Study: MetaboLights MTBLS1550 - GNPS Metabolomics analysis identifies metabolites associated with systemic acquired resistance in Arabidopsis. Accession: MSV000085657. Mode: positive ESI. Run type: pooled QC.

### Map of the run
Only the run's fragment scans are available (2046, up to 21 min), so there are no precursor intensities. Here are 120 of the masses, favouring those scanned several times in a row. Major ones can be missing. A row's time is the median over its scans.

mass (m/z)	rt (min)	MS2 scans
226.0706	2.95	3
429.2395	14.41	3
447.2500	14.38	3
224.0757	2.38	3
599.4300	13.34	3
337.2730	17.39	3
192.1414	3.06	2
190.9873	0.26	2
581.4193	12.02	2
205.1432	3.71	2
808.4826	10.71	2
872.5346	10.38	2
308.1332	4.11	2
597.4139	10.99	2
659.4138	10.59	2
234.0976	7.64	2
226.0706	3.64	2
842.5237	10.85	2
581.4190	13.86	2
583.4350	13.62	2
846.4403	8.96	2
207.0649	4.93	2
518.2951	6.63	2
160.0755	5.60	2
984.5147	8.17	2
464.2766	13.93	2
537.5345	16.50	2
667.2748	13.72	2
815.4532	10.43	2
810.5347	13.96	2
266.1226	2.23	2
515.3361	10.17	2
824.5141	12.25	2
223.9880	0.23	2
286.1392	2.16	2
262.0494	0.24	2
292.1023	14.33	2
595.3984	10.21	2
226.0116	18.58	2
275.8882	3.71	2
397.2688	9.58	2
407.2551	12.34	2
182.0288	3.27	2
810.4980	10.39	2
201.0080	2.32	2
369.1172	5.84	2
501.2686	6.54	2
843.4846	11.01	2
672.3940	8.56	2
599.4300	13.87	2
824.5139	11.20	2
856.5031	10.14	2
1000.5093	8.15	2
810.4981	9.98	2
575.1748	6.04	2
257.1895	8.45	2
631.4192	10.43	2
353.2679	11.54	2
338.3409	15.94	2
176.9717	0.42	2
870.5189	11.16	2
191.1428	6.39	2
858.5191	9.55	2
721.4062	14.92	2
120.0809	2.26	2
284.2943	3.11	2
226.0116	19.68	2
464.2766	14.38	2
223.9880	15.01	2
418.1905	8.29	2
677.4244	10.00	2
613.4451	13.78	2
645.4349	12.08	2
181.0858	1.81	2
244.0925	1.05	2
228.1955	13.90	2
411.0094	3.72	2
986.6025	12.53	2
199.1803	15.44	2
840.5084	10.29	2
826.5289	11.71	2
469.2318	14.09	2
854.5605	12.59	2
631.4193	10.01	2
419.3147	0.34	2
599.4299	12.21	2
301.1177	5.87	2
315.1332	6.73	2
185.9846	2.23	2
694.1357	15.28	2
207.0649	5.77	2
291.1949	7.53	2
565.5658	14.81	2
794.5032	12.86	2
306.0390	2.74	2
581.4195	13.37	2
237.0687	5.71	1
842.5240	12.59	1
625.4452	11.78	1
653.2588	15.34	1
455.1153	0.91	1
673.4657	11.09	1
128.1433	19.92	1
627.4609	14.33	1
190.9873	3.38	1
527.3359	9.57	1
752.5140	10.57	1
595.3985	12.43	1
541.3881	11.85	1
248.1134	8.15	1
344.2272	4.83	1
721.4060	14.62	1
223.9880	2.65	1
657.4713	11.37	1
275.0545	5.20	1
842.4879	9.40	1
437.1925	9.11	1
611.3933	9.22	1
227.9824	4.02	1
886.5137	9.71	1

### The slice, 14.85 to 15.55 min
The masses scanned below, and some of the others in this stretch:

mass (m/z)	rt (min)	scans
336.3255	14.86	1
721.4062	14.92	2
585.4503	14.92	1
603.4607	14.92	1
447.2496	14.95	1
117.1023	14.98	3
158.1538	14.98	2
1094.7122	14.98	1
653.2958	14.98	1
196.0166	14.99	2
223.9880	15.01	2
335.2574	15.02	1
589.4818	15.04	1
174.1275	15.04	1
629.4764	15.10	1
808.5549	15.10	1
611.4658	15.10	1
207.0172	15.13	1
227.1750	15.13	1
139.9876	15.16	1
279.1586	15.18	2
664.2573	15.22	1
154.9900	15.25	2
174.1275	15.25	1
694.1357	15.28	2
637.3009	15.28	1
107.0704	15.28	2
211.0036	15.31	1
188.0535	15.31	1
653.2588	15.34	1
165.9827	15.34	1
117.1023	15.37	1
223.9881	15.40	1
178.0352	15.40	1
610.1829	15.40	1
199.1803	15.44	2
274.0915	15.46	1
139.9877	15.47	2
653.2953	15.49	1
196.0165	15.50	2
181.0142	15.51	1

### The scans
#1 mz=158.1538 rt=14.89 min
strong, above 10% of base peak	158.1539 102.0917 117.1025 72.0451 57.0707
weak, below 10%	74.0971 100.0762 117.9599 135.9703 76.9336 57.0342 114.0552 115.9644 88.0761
C9H20NO+; most likely C9H19NO as [M+H]+. No structure assigned.
Peak formulas, by exact mass: m/z 158.1539 C9H20NO+ (precursor); m/z 102.0917 C5H12NO+ (C4H8 lost); m/z 100.0762 C5H10NO+ (C4H10 lost); m/z 88.0761 C4H10NO+ (C5H10 lost); m/z 74.0971 C4H12N+ (C5H8O lost); m/z 72.0451 C3H6NO+ (C6H14 lost); m/z 57.0707 C4H9+; m/z 57.0342 C3H5O+
Structure candidates for C9H19NO [M+H]+, most likely first: 0.09 isovaleryl diethylamide, CCN(CC)C(=O)CC(C)C; 0.04 N,N-diethylpentanamide, CCCCC(=O)N(CC)CC; 0.03 N-(2-methylpropyl)pentanamide, CCCCC(=O)NCC(C)C; 0.84 not listed

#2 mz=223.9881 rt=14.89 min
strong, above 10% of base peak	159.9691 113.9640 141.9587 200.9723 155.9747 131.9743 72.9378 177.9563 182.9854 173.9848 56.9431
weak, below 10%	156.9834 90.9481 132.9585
Reads as inorganic or metal-containing ion.

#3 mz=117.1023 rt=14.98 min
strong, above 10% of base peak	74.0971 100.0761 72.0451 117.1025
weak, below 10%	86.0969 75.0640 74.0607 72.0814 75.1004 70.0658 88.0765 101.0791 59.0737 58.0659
[M+H]+ of C5H12N2O, probably 1,1-diethylurea, CCN(CC)C(N)=O. Class: Organic carbonic acids and derivatives.
Peak formulas, by exact mass: m/z 117.1025 C5H13N2O+ (precursor); m/z 100.0761 C5H10NO+ (NH3 lost); m/z 74.0971 C4H12N+ (HNCO lost); m/z 74.0607 C3H8NO+ (C2H5N lost); m/z 72.0451 C3H6NO+ (C2H7N lost)
Structure candidates for C5H12N2O [M+H]+, most likely first: 0.74 1,1-diethylurea, CCN(CC)C(N)=O; 0.26 not listed

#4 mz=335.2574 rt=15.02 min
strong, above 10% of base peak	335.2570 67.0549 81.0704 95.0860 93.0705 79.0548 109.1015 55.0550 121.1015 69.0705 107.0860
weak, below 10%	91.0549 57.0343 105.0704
Tentatively the lipid MG 18:3 (C21H36O4, [M+H-H2O]+).
Peak formulas, by exact mass: m/z 335.2570 C21H35O3+ (precursor); m/z 121.1015 C9H13+; m/z 109.1015 C8H13+; m/z 107.0860 C8H11+; m/z 105.0704 C8H9+; m/z 95.0860 C7H11+; m/z 93.0705 C7H9+; m/z 91.0549 C7H7+; m/z 81.0704 C6H9+; m/z 79.0548 C6H7+; m/z 69.0705 C5H9+; m/z 67.0549 C5H7+; m/z 57.0343 C3H5O+; m/z 55.0550 C4H7+

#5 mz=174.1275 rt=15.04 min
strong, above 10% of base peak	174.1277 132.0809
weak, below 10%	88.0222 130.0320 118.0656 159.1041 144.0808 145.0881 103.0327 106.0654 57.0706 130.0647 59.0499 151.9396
C12H16N+; most likely C12H15N as [M+H]+. No structure assigned.
Peak formulas, by exact mass: m/z 174.1277 C12H16N+ (precursor); m/z 159.1041 C11H13N+•; m/z 145.0881 C10H11N+•; m/z 144.0808 C10H10N+ (C2H6 lost); m/z 132.0809 C9H10N+ (C3H6 lost); m/z 130.0647 C9H8N+ (C3H8 lost); m/z 118.0656 C8H8N+ (C4H8 lost); m/z 106.0654 C7H8N+ (C5H8 lost); m/z 57.0706 C4H9+

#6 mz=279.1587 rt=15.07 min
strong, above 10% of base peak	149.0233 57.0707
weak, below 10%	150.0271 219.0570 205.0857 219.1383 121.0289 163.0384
C16H23O4+; most likely C16H22O4 as [M+H]+. No structure assigned. Class: Benzene and substituted derivatives.
Peak formulas, by exact mass: m/z 149.0233 C8H5O3+; m/z 57.0707 C4H9+

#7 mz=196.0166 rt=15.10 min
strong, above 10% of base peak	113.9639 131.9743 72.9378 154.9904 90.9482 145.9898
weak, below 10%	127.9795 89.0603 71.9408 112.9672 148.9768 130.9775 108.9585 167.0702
Reads as inorganic or metal-containing ion.

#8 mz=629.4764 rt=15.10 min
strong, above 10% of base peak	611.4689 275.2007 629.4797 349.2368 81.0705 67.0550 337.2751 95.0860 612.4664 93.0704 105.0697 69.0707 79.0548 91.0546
Ion formula probably C39H65O6+.
Peak formulas, by exact mass: m/z 629.4797 C39H65O6+ (precursor); m/z 611.4689 C39H63O5+ (H2O lost); m/z 337.2751 C21H37O3+; m/z 275.2007 C18H27O2+; m/z 105.0697 C8H9+; m/z 95.0860 C7H11+; m/z 93.0704 C7H9+; m/z 91.0546 C7H7+; m/z 81.0705 C6H9+; m/z 79.0548 C6H7+; m/z 69.0707 C5H9+; m/z 67.0550 C5H7+

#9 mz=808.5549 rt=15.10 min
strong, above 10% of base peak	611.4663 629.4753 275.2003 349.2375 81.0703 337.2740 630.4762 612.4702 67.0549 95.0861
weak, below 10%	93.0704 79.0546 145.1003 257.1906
Low-mass fragments fit 95.0861 C7H11+, 93.0704 C7H9+, 81.0703 C6H9+, 79.0546 C6H7+. No confident formula. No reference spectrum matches.

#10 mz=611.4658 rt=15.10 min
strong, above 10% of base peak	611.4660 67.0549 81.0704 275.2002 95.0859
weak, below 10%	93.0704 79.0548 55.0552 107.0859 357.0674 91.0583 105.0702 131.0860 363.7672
Ion formula probably C39H63O5+.
Peak formulas, by exact mass: m/z 611.4660 C39H63O5+ (precursor); m/z 275.2002 C18H27O2+; m/z 131.0860 C10H11+; m/z 107.0859 C8H11+; m/z 105.0702 C8H9+; m/z 95.0859 C7H11+; m/z 93.0704 C7H9+; m/z 81.0704 C6H9+; m/z 79.0548 C6H7+; m/z 67.0549 C5H7+; m/z 55.0552 C4H7+

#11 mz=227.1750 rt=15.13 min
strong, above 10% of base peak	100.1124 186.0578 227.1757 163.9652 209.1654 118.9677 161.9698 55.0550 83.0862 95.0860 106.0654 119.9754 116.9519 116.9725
Ion formula probably C12H23N2O2+.

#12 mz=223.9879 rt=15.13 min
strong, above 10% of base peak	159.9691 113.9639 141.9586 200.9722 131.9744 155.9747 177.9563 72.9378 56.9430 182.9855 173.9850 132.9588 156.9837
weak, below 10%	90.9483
Reads as inorganic or metal-containing ion.

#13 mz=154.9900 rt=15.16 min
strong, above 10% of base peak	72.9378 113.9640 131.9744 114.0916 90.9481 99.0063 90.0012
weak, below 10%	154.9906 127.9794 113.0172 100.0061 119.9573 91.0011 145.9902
Probably not a sample metabolite as such: iron adduct ion, FeC4H7N2O+.

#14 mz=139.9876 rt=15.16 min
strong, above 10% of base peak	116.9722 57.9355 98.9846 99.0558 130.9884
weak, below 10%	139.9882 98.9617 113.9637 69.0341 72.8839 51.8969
Reads as inorganic or metal-containing ion. A better scan would help confirm this.

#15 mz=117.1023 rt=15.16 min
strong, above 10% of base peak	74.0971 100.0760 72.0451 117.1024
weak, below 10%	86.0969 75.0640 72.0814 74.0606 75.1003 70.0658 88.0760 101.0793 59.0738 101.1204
[M+H]+ of C5H12N2O, probably 1,1-diethylurea, CCN(CC)C(N)=O. Class: Organic carbonic acids and derivatives.
Peak formulas, by exact mass: m/z 117.1024 C5H13N2O+ (precursor); m/z 100.0760 C5H10NO+ (NH3 lost); m/z 74.0971 C4H12N+ (HNCO lost); m/z 72.0814 C4H10N+ (CH3NO lost); m/z 72.0451 C3H6NO+ (C2H7N lost)
Structure candidates for C5H12N2O [M+H]+, most likely first: 0.74 1,1-diethylurea, CCN(CC)C(N)=O; 0.26 not listed

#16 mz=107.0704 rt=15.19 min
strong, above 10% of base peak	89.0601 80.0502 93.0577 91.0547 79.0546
[M+H]+ of C4H10O3; best candidate, uncertain: Diethylene glycol, OCCOCCO.

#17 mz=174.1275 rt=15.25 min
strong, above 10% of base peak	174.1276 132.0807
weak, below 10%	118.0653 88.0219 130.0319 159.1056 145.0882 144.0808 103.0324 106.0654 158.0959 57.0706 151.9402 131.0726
C12H16N+; most likely C12H15N as [M+H]+. No structure assigned.
Peak formulas, by exact mass: m/z 174.1276 C12H16N+ (precursor); m/z 158.0959 C11H12N+ (CH4 lost); m/z 145.0882 C10H11N+•; m/z 144.0808 C10H10N+ (C2H6 lost); m/z 132.0807 C9H10N+ (C3H6 lost); m/z 118.0653 C8H8N+ (C4H8 lost); m/z 106.0654 C7H8N+ (C5H8 lost); m/z 57.0706 C4H9+

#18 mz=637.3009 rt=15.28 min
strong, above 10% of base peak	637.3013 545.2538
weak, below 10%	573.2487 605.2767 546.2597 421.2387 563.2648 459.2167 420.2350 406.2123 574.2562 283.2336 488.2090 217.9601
C37H41N4O6+; most likely C37H40N4O6 as [M+H]+. No structure assigned. Class: Tetrapyrroles and derivatives.
Peak formulas, by exact mass: m/z 637.3013 C37H41N4O6+ (precursor); m/z 605.2767 C36H37N4O5+ (CH4O lost); m/z 563.2648 C34H35N4O4+ (C3H6O2 lost); m/z 545.2538 C31H35N3O6+•; m/z 459.2167 C29H31O5+
Structure candidates for C37H40N4O6 [M+H]+, most likely first: 0.33 C=Cc1c(C)c2cc3[nH]c(cc4nc(c(CC(=O)OC)c5nc(cc1[nH]2)C(C)=C5C(=O)OC)C(CCC(=O)OC)C4C)c(C)c3C=C; 0.03 C=Cc1cc2cc3[nH]c(cc4nc(cc5nc(cc1[nH]2)C(C)=C5CCC(=O)OC)C(CCC(=O)OC)=C4C)c(C)c3CCC(=O)OC; 0.64 not listed

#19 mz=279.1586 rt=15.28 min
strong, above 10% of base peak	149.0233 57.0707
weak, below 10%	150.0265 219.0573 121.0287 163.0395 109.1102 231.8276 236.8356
C16H23O4+; most likely C16H22O4 as [M+H]+. No structure assigned. Class: Benzene and substituted derivatives.
Peak formulas, by exact mass: m/z 149.0233 C8H5O3+; m/z 57.0707 C4H9+

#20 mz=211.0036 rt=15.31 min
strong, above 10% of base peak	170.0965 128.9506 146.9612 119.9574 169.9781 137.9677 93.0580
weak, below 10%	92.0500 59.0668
Reads as inorganic or metal-containing ion.

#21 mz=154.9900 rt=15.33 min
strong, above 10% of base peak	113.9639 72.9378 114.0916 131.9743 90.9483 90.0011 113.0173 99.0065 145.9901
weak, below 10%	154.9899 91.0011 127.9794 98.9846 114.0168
Probably not a sample metabolite as such: iron adduct ion, FeC4H7N2O+.

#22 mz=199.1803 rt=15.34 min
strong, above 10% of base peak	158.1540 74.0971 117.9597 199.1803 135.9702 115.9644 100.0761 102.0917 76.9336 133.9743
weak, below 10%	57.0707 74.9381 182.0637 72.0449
Ion formula probably C11H23N2O+. Class: Organic carbonic acids and derivatives. A better scan would help confirm this.
Peak formulas, by exact mass: m/z 199.1803 C11H23N2O+ (precursor); m/z 158.1540 C9H20NO+ (C2H3N lost); m/z 102.0917 C5H12NO+ (C6H11N lost); m/z 100.0761 C5H10NO+ (C6H13N lost); m/z 74.0971 C4H12N+; m/z 57.0707 C4H9+

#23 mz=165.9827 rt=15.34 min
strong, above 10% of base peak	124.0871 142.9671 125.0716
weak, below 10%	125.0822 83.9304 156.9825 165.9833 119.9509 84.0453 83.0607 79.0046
No confident formula. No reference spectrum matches.

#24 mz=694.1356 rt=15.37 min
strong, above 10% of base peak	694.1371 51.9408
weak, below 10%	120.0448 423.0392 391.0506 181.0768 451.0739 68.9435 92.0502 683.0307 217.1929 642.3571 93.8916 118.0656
Low-mass fragments fit 118.0656 C8H8N+, 92.0502 C6H6N+. No confident formula. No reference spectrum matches.

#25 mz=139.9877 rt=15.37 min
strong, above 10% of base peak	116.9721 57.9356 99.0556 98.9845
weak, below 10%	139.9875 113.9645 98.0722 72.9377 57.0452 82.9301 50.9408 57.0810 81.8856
Reads as inorganic or metal-containing ion. A better scan would help confirm this.

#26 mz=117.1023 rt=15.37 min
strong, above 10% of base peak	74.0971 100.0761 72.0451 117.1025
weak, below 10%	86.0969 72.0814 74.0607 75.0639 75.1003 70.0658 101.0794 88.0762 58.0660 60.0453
[M+H]+ of C5H12N2O, probably 1,1-diethylurea, CCN(CC)C(N)=O. Class: Organic carbonic acids and derivatives.
Peak formulas, by exact mass: m/z 117.1025 C5H13N2O+ (precursor); m/z 100.0761 C5H10NO+ (NH3 lost); m/z 74.0971 C4H12N+ (HNCO lost); m/z 74.0607 C3H8NO+ (C2H5N lost); m/z 72.0814 C4H10N+ (CH3NO lost); m/z 72.0451 C3H6NO+ (C2H7N lost)
Structure candidates for C5H12N2O [M+H]+, most likely first: 0.74 1,1-diethylurea, CCN(CC)C(N)=O; 0.26 not listed

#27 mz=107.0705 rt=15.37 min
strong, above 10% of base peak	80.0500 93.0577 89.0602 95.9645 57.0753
Ion formula probably C4H11O3+. A better scan would help confirm this.

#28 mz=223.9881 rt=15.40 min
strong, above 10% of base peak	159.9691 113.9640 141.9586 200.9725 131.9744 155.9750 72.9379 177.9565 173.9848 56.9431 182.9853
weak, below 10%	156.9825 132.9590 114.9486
Reads as inorganic or metal-containing ion.

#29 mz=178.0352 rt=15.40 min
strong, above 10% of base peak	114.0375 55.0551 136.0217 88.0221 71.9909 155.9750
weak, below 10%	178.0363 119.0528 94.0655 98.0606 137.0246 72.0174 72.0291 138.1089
Likely sulforaphane, C[S+]([O-])CCCCN=C=S or a close isomer (C6H11NOS2, [M+H]+). Class: Sulfoxides.
Peak formulas, by exact mass: m/z 178.0363 C6H12NOS2+ (precursor); m/z 119.0528 C5H11OS+ (CHNS lost); m/z 114.0375 C5H8NS+ (CH4OS lost); m/z 98.0606 C5H8NO+ (CH4S2 lost); m/z 94.0655 C6H8N+; m/z 88.0221 C3H6NS+ (C3H6OS lost); m/z 71.9909 C2H2NS+; m/z 55.0551 C4H7+
Structure candidates for C6H11NOS2 [M+H]+, most likely first: 0.41 sulforaphane, C[S+]([O-])CCCCN=C=S; 0.04 1-isothiocyanato-3-methylsulfinylbutane, CC(CCN=C=S)S(C)=O; 0.55 not listed

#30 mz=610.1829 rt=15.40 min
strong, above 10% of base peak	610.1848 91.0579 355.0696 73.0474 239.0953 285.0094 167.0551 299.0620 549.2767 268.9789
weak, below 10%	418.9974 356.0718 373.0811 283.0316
Reads as siloxane background ion.

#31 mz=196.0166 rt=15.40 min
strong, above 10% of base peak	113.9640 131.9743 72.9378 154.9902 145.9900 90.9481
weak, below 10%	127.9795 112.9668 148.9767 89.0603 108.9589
Reads as inorganic or metal-containing ion.

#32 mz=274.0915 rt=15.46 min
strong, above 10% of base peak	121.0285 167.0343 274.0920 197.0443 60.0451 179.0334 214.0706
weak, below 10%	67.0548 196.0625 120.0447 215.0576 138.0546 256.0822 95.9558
C11H16NO7+; most likely C11H19NO9 as [M+H-2H2O]+. No structure assigned.
Peak formulas, by exact mass: m/z 274.0920 C11H16NO7+ (precursor); m/z 256.0822 C11H14NO6+ (H2O lost); m/z 214.0706 C9H12NO5+ (C2H4O2 lost); m/z 197.0443 C9H9O5+ (C2H7NO2 lost); m/z 179.0334 C9H7O4+; m/z 167.0343 C8H7O4+; m/z 138.0546 C7H8NO2+; m/z 121.0285 C7H5O2+; m/z 120.0447 C7H6NO+; m/z 67.0548 C5H7+; m/z 60.0451 C2H6NO+

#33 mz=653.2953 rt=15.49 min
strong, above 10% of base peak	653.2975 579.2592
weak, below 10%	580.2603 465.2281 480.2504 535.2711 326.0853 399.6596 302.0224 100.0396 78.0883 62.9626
Composition C37H41N4O7+; not identified further. A better scan would help confirm this.

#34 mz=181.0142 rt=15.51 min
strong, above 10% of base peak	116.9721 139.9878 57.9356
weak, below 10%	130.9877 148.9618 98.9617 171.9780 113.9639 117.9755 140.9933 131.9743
Reads as inorganic or metal-containing ion.

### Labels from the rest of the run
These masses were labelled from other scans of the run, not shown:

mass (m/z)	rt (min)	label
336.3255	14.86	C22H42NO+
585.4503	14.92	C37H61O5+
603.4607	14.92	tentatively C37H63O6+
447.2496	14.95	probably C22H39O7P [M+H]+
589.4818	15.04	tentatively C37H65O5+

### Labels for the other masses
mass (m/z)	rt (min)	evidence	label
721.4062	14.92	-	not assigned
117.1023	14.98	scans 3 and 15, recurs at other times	likely 1,1-diethylurea, C5H12N2O [M+H]+, usually a lab contaminant (perhaps background, or a peak's tail)
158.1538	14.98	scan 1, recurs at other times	probably C9H19NO [M+H]+ (perhaps background, or a peak's tail)
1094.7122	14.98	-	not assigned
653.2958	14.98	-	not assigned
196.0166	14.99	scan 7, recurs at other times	probably an inorganic or metal-containing ion (perhaps background, or a peak's tail)
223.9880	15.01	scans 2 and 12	probably an inorganic or metal-containing ion
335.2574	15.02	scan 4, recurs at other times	tentatively MG 18:3, C21H36O4 [M+H-H2O]+ (perhaps background, or a peak's tail)
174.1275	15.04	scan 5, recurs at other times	probably C12H15N [M+H]+ (perhaps background, or a peak's tail)
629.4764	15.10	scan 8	tentatively C39H65O6+
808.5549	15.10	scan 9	not assigned
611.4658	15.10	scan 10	tentatively C39H63O5+
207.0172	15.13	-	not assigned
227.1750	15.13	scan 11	tentatively C12H23N2O2+
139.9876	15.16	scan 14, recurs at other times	probably an inorganic or metal-containing ion (perhaps background, or a peak's tail)
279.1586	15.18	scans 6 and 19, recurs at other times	probably C16H22O4 [M+H]+ (perhaps background, or a peak's tail)
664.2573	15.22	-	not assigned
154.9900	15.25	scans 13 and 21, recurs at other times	probably an iron adduct ion (perhaps background, or a peak's tail)
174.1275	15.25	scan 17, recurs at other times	probably C12H15N [M+H]+ (perhaps background, or a peak's tail)
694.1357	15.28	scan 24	not assigned
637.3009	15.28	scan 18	probably C37H40N4O6 [M+H]+
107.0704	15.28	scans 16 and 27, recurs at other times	tentatively Diethylene glycol, C4H10O3 [M+H]+, usually a lab contaminant (perhaps background, or a peak's tail)
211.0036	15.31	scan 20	probably an inorganic or metal-containing ion
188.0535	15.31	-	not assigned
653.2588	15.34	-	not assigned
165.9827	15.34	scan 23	not assigned
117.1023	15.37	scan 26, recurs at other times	likely 1,1-diethylurea, C5H12N2O [M+H]+, usually a lab contaminant (perhaps background, or a peak's tail)
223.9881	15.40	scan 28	probably an inorganic or metal-containing ion
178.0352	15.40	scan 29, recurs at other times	likely sulforaphane or an isomer, C6H11NOS2 [M+H]+ (perhaps background, or a peak's tail)
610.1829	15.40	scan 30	probably a siloxane background ion
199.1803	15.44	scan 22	tentatively C11H23N2O+
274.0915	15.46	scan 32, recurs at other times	probably C11H19NO9 [M+H-2H2O]+ (perhaps background, or a peak's tail)
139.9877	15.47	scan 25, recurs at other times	probably an inorganic or metal-containing ion (perhaps background, or a peak's tail)
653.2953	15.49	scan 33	probably C37H41N4O7+
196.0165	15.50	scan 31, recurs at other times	probably an inorganic or metal-containing ion (perhaps background, or a peak's tail)
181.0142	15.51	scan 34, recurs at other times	probably an inorganic or metal-containing ion (perhaps background, or a peak's tail)